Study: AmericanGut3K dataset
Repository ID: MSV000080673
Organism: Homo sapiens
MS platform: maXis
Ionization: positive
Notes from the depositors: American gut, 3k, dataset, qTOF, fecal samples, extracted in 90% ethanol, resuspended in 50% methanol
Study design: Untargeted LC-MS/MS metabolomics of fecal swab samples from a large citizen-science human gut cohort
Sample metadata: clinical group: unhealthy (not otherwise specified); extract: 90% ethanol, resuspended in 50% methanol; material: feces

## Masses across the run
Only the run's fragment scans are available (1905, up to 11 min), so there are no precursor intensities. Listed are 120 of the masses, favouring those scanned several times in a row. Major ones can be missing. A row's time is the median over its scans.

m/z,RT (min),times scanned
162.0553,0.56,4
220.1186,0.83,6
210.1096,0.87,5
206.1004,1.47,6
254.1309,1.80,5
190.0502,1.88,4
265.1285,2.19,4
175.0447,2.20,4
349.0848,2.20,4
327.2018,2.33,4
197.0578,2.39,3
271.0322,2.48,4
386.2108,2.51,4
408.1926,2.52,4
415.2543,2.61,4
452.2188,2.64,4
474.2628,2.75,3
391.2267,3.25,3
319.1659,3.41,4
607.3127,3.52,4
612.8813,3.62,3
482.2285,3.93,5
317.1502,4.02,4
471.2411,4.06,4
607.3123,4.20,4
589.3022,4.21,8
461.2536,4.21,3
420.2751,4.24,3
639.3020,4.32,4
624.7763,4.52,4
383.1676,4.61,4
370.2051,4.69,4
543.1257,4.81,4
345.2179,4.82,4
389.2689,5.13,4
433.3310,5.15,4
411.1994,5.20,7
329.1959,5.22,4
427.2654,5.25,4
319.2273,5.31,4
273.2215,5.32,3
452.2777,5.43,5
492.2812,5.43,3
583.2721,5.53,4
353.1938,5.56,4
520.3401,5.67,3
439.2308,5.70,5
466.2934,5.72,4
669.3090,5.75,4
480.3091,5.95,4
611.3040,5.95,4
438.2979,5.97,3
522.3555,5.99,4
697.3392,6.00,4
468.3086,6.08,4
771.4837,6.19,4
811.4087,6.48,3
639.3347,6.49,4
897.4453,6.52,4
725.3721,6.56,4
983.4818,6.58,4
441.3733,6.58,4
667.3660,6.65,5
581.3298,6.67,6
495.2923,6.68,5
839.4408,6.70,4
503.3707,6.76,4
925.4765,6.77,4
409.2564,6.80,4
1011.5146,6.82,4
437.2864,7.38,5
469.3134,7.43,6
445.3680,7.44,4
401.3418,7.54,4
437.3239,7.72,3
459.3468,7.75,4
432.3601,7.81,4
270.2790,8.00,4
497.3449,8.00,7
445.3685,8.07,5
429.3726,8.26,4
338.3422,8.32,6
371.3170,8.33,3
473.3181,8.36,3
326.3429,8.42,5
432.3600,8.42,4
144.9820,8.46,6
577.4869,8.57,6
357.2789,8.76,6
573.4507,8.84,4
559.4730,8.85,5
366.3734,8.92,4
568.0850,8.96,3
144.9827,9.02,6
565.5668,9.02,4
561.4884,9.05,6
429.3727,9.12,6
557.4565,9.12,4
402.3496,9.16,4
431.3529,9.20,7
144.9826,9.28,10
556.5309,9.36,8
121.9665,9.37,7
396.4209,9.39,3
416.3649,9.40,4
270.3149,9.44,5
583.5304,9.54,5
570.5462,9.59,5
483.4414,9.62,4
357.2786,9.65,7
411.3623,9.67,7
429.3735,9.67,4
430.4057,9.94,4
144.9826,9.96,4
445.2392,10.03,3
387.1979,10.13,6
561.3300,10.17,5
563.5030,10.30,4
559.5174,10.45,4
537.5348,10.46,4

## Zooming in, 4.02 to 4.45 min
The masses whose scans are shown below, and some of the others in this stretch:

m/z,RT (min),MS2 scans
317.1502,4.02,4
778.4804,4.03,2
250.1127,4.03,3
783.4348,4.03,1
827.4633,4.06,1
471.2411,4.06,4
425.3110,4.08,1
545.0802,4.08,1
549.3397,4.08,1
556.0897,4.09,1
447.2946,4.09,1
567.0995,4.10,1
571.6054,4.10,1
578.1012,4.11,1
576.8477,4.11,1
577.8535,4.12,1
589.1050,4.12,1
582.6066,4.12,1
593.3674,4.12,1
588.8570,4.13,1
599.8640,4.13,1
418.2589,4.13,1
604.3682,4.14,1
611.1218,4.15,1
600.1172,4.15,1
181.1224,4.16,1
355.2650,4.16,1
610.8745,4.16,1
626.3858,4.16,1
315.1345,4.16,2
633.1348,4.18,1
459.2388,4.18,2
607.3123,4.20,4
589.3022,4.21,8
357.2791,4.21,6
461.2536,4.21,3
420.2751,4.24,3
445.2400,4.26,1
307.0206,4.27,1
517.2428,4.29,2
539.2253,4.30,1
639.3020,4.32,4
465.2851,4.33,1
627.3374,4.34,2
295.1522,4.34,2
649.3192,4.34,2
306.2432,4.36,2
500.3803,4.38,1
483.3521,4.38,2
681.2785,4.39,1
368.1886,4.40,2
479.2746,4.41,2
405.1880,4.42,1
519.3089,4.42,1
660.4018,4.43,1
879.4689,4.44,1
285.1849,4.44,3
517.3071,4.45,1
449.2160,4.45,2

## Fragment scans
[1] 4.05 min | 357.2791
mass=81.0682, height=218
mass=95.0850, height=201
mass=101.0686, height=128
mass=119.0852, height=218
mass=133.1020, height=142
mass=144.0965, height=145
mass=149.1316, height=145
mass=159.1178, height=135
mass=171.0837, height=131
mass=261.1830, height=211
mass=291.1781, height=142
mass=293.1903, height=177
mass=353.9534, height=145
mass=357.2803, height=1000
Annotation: Ion formula probably C24H37O2+.

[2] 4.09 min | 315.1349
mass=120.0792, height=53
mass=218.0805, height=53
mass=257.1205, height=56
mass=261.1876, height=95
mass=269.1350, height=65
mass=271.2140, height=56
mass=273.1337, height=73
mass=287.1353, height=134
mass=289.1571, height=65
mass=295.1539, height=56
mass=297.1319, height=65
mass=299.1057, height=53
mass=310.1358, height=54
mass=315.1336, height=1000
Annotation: Ion formula probably C17H19N2O4+. A better scan would help confirm this.

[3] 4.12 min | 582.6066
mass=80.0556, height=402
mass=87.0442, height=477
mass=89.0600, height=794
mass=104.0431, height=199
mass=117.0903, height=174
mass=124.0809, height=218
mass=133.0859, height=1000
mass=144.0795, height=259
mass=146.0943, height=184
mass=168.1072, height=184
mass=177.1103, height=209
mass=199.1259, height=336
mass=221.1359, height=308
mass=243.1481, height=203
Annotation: Low-mass fragments fit 89.0600 C4H9O2+, 87.0442 C4H7O2+.

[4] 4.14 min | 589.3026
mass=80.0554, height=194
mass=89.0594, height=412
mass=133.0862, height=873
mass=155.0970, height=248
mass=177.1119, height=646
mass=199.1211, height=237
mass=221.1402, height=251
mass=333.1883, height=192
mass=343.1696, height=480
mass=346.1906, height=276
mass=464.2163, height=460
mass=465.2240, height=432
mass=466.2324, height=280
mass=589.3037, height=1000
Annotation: Ion C33H41N4O6+, likely [M+H]+ of C33H40N4O6; structure open. Likely class: Tetrapyrroles and derivatives. A better scan would help confirm this.
Peak formulas, by exact mass: 589.3037: C33H41N4O6+ precursor; 466.2324: C26H32N3O5+; 465.2240: C28H33O6+; 464.2163: C26H30N3O5+; 346.1906: C22H24N3O+; 343.1696: C24H23O2+

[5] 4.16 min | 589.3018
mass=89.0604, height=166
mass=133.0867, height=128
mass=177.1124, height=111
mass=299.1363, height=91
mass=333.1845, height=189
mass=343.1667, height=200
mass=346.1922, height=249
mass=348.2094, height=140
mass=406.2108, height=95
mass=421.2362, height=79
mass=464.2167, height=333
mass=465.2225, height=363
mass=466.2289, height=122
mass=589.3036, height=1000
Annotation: Ion C33H41N4O6+, likely [M+H]+ of C33H40N4O6; structure open. Likely class: Tetrapyrroles and derivatives.
Peak formulas, by exact mass: 589.3036: C33H41N4O6+ precursor; 465.2225: C26H31N3O5+•; 464.2167: C26H30N3O5+; 406.2108: C24H28N3O3+; 348.2094: C24H28O2+•; 333.1845: C23H25O2+
Candidates for C33H40N4O6 [M+H]+, with the chance of each: CC=C1C(=CC2=NC(=Cc3[nH]c(CC4NC(=O)C(CC)=C4C)c(C)c3CCC(=O)O)C(CCC(=O)O)=C2C)NC(=O)C1C (in silico), p=10%; not listed, p=90%

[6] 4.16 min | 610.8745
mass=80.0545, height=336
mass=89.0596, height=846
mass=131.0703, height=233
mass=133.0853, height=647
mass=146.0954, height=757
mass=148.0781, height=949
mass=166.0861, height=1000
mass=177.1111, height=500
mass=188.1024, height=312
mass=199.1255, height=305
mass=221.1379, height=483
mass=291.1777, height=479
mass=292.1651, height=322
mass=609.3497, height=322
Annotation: Low-mass fragments fit 146.0954 C10H12N+, 131.0703 C6H11O3+, 89.0596 C4H9O2+.

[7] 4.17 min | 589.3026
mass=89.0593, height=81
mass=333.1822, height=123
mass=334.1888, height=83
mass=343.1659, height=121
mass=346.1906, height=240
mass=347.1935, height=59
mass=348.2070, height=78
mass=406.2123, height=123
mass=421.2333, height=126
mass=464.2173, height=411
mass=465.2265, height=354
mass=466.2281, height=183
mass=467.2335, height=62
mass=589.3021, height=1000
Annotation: Ion C33H41N4O6+, likely [M+H]+ of C33H40N4O6; structure open. Likely class: Tetrapyrroles and derivatives.
Peak formulas, by exact mass: 589.3021: C33H41N4O6+ precursor; 465.2265: C28H33O6+; 464.2173: C26H30N3O5+; 421.2333: C22H33N2O6+; 406.2123: C24H28N3O3+; 348.2070: C22H26N3O+; 346.1906: C22H24N3O+; 343.1659: C19H23N2O4+; 334.1888: C21H24N3O+
Candidates for C33H40N4O6 [M+H]+, with the chance of each: CC=C1C(=CC2=NC(=Cc3[nH]c(CC4NC(=O)C(CC)=C4C)c(C)c3CCC(=O)O)C(CCC(=O)O)=C2C)NC(=O)C1C (in silico), p=13%; not listed, p=87%

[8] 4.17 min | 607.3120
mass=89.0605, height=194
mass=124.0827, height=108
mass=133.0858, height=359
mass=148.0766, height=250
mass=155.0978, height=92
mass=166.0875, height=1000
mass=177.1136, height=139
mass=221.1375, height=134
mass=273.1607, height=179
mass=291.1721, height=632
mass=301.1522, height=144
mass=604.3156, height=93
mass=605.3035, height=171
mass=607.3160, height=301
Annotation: Ion formula probably C33H43N4O7+. Likely class: Tetrapyrroles and derivatives. A better scan would help confirm this.
Peak formulas, by exact mass: 607.3160: C33H43N4O7+ precursor; 273.1607: C16H21N2O2+

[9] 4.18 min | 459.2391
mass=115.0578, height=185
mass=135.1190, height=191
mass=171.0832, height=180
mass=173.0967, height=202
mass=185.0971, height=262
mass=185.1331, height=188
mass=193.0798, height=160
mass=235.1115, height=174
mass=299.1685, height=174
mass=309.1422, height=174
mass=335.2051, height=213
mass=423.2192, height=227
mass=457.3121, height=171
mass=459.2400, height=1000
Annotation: Ion formula probably C26H35O7+. A better scan would help confirm this. Some main peaks are unassigned, so the spectrum may be mixed.

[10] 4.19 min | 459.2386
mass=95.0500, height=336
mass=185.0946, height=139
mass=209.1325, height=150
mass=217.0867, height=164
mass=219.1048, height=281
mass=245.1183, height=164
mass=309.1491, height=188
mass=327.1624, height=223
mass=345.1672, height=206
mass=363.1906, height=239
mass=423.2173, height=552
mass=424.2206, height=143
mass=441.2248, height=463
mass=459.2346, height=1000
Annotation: Ion formula probably C26H35O7+.

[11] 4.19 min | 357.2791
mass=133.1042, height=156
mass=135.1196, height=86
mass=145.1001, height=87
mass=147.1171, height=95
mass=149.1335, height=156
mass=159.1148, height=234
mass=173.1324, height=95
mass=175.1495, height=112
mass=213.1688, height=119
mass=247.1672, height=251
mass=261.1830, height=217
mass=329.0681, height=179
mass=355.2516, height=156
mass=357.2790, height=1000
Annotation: The ion is C24H37O2+.

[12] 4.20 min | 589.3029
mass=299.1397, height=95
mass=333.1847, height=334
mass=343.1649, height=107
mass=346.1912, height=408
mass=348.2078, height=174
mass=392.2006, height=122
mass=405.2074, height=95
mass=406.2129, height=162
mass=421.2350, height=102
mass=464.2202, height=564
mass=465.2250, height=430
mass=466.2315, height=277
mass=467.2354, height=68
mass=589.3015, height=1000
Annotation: Ion C33H41N4O6+, likely [M+H]+ of C33H40N4O6; structure open. Likely class: Tetrapyrroles and derivatives.
Peak formulas, by exact mass: 589.3015: C33H41N4O6+ precursor; 466.2315: C26H32N3O5+; 465.2250: C28H33O6+; 464.2202: C31H30NO3+; 406.2129: C24H28N3O3+; 392.2006: C28H26NO+; 346.1912: C22H24N3O+; 343.1649: C19H23N2O4+; 333.1847: C23H25O2+; 299.1397: C17H19N2O3+
Candidates for C33H40N4O6 [M+H]+, with the chance of each: CC=C1C(=CC2=NC(=Cc3[nH]c(CC4NC(=O)C(CC)=C4C)c(C)c3CCC(=O)O)C(CCC(=O)O)=C2C)NC(=O)C1C (in silico), p=10%; not listed, p=90%

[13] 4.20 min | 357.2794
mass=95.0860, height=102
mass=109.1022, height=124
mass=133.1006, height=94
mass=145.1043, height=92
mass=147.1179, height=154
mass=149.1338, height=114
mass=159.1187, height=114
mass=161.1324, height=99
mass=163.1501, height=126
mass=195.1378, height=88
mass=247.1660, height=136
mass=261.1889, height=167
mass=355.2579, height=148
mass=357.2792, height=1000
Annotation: The ion is C24H37O2+. A better scan would help confirm this.

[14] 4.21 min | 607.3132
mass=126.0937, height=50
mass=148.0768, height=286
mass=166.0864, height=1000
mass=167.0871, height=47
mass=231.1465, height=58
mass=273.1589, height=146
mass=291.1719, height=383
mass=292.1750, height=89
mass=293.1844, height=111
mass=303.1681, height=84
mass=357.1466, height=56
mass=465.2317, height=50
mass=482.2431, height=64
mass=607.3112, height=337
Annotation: Ion formula probably C33H43N4O7+. Likely class: Tetrapyrroles and derivatives.
Peak formulas, by exact mass: 607.3112: C33H43N4O7+ precursor; 482.2431: C30H32N3O3+; 465.2317: C22H33N4O7+; 357.1466: C24H21O3+; 303.1681: C17H23N2O3+; 293.1844: C16H25N2O3+; 273.1589: C16H21N2O2+; 166.0864: C9H12NO2+

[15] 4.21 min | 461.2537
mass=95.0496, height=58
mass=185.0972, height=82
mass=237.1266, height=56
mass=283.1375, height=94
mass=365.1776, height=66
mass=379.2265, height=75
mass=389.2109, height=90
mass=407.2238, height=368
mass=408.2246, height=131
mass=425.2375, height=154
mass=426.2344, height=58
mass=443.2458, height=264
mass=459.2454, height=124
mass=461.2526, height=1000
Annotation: Ion formula probably C26H37O7+. A better scan would help confirm this.

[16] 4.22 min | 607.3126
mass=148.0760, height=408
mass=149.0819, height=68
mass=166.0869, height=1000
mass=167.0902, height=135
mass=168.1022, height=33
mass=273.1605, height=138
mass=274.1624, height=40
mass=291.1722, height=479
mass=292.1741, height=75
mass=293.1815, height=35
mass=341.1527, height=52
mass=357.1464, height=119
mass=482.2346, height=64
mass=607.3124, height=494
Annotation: Ion C33H43N4O7+, likely [M+H]+ of C33H42N4O7; structure open. Likely class: Tetrapyrroles and derivatives.
Peak formulas, by exact mass: 607.3124: C33H43N4O7+ precursor; 482.2346: C31H32NO4+; 341.1527: C24H21O2+; 273.1605: C16H21N2O2+; 166.0869: C9H12NO2+; 148.0760: C9H10NO+

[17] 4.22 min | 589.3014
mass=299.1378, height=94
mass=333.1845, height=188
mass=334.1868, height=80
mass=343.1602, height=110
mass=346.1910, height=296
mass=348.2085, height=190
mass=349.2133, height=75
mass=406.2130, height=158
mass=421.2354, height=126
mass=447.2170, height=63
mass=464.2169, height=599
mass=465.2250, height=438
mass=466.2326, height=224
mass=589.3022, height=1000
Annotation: Ion C33H41N4O6+, likely [M+H]+ of C33H40N4O6; structure open. Likely class: Tetrapyrroles and derivatives.
Peak formulas, by exact mass: 589.3022: C33H41N4O6+ precursor; 466.2326: C26H32N3O5+; 465.2250: C28H33O6+; 464.2169: C26H30N3O5+; 447.2170: C28H31O5+; 346.1910: C22H24N3O+; 343.1602: C14H23N4O6+; 333.1845: C23H25O2+; 299.1378: C17H19N2O3+
Candidates for C33H40N4O6 [M+H]+, with the chance of each: CC=C1C(=CC2=NC(=Cc3[nH]c(CC4NC(=O)C(CC)=C4C)c(C)c3CCC(=O)O)C(CCC(=O)O)=C2C)NC(=O)C1C (in silico), p=13%; not listed, p=87%

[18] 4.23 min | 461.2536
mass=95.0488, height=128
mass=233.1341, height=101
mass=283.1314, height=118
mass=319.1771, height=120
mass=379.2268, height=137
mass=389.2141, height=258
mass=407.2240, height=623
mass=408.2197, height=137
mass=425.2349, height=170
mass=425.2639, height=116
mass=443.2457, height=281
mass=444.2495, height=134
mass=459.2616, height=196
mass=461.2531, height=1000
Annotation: The ion is C26H37O7+. A better scan would help confirm this.

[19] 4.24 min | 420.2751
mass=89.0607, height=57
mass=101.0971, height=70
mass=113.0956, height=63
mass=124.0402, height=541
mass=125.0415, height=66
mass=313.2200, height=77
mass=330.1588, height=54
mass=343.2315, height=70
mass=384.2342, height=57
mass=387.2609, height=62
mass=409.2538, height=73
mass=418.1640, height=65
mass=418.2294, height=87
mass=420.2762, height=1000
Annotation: Ion formula probably C24H38NO5+. A better scan would help confirm this.

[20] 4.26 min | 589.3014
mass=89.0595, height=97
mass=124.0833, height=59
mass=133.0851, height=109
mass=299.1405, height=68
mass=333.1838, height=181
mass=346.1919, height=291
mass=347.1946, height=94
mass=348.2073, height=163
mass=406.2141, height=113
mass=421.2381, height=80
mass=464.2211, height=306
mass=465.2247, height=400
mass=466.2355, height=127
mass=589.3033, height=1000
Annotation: Ion C33H41N4O6+, likely [M+H]+ of C33H40N4O6; structure open. Likely class: Tetrapyrroles and derivatives.
Peak formulas, by exact mass: 589.3033: C33H41N4O6+ precursor; 465.2247: C28H33O6+; 464.2211: C31H30NO3+; 348.2073: C22H26N3O+; 346.1919: C22H24N3O+; 333.1838: C23H25O2+
Candidates for C33H40N4O6 [M+H]+, with the chance of each: CC=C1C(=CC2=NC(=Cc3[nH]c(CC4NC(=O)C(CC)=C4C)c(C)c3CCC(=O)O)C(CCC(=O)O)=C2C)NC(=O)C1C (in silico), p=10%; not listed, p=90%

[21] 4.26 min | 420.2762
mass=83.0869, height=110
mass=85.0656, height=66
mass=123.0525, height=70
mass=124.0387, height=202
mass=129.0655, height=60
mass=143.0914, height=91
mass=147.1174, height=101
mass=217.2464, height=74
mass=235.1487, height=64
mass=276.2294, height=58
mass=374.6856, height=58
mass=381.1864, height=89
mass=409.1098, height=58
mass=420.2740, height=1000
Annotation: Ion formula probably C24H38NO5+. A better scan would help confirm this.

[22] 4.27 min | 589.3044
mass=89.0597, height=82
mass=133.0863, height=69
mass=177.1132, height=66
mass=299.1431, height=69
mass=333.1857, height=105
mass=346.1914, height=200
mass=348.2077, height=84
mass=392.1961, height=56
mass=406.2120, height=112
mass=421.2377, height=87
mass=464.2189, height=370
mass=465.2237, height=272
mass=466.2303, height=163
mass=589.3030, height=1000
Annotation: Ion C33H41N4O6+, likely [M+H]+ of C33H40N4O6; structure open. Likely class: Tetrapyrroles and derivatives.
Peak formulas, by exact mass: 589.3030: C33H41N4O6+ precursor; 466.2303: C26H32N3O5+; 465.2237: C28H33O6+; 406.2120: C24H28N3O3+; 392.1961: C23H26N3O3+; 346.1914: C22H24N3O+; 333.1857: C23H25O2+; 299.1431: C22H19O+
Candidates for C33H40N4O6 [M+H]+, with the chance of each: CC=C1C(=CC2=NC(=Cc3[nH]c(CC4NC(=O)C(CC)=C4C)c(C)c3CCC(=O)O)C(CCC(=O)O)=C2C)NC(=O)C1C (in silico), p=13%; not listed, p=87%

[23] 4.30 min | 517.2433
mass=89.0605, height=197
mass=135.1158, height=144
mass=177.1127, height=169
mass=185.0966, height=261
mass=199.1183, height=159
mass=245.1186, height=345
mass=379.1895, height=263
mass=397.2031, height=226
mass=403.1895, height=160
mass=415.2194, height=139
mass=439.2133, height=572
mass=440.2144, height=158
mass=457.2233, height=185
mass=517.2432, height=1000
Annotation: Ion C28H37O9+, likely [M+H]+ of C28H36O9; structure open.
Peak formulas, by exact mass: 517.2432: C28H37O9+ precursor; 457.2233: C26H33O7+ (C2H4O2 lost); 439.2133: C26H31O6+ (C2H6O3 lost); 403.1895: C26H27O4+; 379.1895: C24H27O4+; 185.0966: C13H13O+; 177.1127: C8H17O4+; 135.1158: C10H15+; 89.0605: C4H9O2+
Candidates for C28H36O9 [M+H]+, with the chance of each: CC(=O)OC1CC(O)C23COC(O)C1(C)C2CC(O)C1(C)C2C(=O)CC(c4ccoc4)C2(C)CC(=O)C13, p=6%; CC(=O)OC12CC(=O)C3=C(C(=O)CC4C(C)(C)C(=O)CCC34C)C1(C)C(=O)CC2C(C)(O)CCC(=O)O, p=4%; not listed, p=90%

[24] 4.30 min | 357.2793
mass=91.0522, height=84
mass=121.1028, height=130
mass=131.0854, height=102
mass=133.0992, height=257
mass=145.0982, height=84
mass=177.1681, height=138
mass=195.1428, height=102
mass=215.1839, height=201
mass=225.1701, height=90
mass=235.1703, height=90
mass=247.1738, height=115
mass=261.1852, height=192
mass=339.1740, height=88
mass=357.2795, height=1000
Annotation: Ion formula probably C24H37O2+.

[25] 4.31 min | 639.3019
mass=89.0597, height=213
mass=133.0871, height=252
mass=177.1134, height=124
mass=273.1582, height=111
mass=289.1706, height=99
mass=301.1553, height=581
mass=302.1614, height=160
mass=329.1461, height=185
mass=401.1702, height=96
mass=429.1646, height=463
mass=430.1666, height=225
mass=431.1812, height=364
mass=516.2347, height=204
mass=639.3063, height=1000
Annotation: Low-mass fragments fit 89.0597 C4H9O2+.

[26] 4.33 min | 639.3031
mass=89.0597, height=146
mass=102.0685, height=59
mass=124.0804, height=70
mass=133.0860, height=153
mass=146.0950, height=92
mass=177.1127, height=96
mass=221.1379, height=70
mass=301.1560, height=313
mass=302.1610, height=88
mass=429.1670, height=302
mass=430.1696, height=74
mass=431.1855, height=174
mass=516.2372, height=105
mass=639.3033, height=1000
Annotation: Low-mass fragments fit 89.0597 C4H9O2+.

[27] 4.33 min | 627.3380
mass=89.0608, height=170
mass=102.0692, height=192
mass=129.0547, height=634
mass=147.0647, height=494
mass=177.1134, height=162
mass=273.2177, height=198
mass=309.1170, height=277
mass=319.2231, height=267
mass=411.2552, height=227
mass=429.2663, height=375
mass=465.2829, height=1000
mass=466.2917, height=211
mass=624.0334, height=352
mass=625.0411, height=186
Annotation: Ion formula probably C33H47N4O8+. This spectrum alone may not be enough to confirm it.
Peak formulas, by exact mass: 429.2663: C27H33N4O+; 319.2231: C15H31N2O5+; 309.1170: C13H17N4O5+; 273.2177: C14H29N2O3+; 147.0647: C6H11O4+; 129.0547: C6H9O3+

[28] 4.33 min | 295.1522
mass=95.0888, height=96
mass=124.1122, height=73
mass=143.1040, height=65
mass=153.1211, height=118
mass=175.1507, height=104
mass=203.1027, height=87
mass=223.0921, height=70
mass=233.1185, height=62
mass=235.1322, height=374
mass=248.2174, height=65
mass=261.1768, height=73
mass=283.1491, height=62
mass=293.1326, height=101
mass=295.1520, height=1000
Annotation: Ion formula probably C14H24NaO5+. A better scan would help confirm this.

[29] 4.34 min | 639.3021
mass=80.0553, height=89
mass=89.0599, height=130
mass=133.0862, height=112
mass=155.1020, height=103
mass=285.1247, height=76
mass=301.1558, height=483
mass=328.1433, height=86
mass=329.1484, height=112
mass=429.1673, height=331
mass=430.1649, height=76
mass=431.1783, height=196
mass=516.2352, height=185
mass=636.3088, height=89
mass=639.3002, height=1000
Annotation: Low-mass fragments fit 89.0599 C4H9O2+.

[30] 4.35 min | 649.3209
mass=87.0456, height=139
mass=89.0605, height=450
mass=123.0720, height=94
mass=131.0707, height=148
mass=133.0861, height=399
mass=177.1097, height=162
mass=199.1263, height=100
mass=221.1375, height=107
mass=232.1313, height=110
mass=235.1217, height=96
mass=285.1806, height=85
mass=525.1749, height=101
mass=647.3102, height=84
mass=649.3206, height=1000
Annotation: Low-mass fragments fit 131.0707 C6H11O3+, 89.0605 C4H9O2+.

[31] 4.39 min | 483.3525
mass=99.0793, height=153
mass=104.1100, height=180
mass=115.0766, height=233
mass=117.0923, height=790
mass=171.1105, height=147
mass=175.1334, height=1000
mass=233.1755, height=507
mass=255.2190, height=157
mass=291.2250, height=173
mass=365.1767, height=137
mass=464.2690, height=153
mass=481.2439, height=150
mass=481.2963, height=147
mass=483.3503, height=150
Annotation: [M+H]+ of C24H50O9, probably PPG (8), CC(O)COC(C)COC(C)COC(C)COC(C)COC(C)COC(C)COC(C)CO.

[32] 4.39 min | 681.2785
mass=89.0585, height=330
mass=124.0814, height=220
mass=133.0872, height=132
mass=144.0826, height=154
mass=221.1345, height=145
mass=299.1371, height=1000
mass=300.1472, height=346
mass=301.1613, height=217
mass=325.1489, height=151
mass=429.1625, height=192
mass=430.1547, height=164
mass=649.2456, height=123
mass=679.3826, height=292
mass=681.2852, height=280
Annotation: Low-mass fragments fit 89.0585 C4H9O2+.

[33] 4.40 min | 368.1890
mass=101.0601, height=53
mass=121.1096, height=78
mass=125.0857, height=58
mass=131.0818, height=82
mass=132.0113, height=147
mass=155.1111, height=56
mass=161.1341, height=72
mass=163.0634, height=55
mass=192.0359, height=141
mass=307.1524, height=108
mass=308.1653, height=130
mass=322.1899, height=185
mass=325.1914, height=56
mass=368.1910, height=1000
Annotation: Low-mass fragments fit 101.0601 C5H9O2+.

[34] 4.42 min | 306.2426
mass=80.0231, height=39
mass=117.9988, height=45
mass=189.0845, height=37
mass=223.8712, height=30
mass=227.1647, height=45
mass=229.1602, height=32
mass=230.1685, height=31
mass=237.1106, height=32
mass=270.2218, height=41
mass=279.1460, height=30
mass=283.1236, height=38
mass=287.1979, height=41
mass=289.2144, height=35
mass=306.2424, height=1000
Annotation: Ion formula probably C19H32NO2+.

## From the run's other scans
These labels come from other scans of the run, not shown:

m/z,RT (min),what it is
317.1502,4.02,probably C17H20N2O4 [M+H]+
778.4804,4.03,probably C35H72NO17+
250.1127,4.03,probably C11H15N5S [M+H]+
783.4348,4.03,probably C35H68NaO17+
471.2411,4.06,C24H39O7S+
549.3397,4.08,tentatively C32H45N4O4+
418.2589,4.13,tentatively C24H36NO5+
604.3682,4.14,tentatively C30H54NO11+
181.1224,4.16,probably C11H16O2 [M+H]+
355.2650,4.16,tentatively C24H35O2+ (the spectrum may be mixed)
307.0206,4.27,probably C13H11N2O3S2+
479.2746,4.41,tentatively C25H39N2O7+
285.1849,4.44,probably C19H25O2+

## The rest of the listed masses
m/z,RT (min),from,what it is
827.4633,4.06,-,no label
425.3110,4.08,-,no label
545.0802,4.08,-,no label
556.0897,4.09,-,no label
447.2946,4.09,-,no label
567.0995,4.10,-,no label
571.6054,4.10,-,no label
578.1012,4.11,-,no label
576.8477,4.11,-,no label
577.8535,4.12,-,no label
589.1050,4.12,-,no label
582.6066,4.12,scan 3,no label
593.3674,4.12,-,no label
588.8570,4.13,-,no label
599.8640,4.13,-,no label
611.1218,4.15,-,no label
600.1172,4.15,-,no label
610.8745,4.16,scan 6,no label
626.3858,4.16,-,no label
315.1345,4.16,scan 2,tentatively C17H19N2O4+
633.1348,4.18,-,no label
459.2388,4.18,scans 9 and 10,tentatively C26H35O7+ (the spectrum may be mixed)
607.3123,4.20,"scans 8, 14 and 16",probably C33H42N4O7 [M+H]+
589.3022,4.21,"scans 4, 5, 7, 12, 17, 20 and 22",probably C33H40N4O6 [M+H]+
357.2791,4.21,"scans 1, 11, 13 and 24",tentatively C24H37O2+
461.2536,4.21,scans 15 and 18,tentatively C26H37O7+
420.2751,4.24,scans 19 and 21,tentatively C24H38NO5+
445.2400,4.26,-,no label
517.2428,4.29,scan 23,probably C28H36O9 [M+H]+
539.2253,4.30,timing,probably [M+Na]+ of the molecule that gives 517.2428 (C28H36O9)
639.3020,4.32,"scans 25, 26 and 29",no label
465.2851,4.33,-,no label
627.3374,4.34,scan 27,tentatively C33H47N4O8+
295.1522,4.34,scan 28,tentatively C14H24NaO5+
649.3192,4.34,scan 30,no label
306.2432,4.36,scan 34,tentatively C19H32NO2+
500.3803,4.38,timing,"probably [M+NH4]+ of the molecule that gives 483.3521 (likely PPG (8)), usually a lab contaminant"
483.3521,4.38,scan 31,"likely PPG (8), C24H50O9 [M+H]+, usually a lab contaminant"
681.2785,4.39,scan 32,no label
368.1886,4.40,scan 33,no label
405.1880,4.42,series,"likely a PEG-type polymer or detergent, one of a series with steps of C2H4O"
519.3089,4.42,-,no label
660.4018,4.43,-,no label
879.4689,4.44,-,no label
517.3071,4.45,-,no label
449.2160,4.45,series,"likely a PEG-type polymer or detergent, one of a series with steps of C2H4O"

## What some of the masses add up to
- At 4.29 min, 2 masses probably come from one molecule, C28H36O9: 517.2428 [M+H]+ and 539.2253 [M+Na]+.
- At 4.38 min, 2 masses probably come from one molecule, likely PPG (8) (C24H50O9), usually a lab contaminant: 483.3521 [M+H]+ and 500.3803 [M+NH4]+.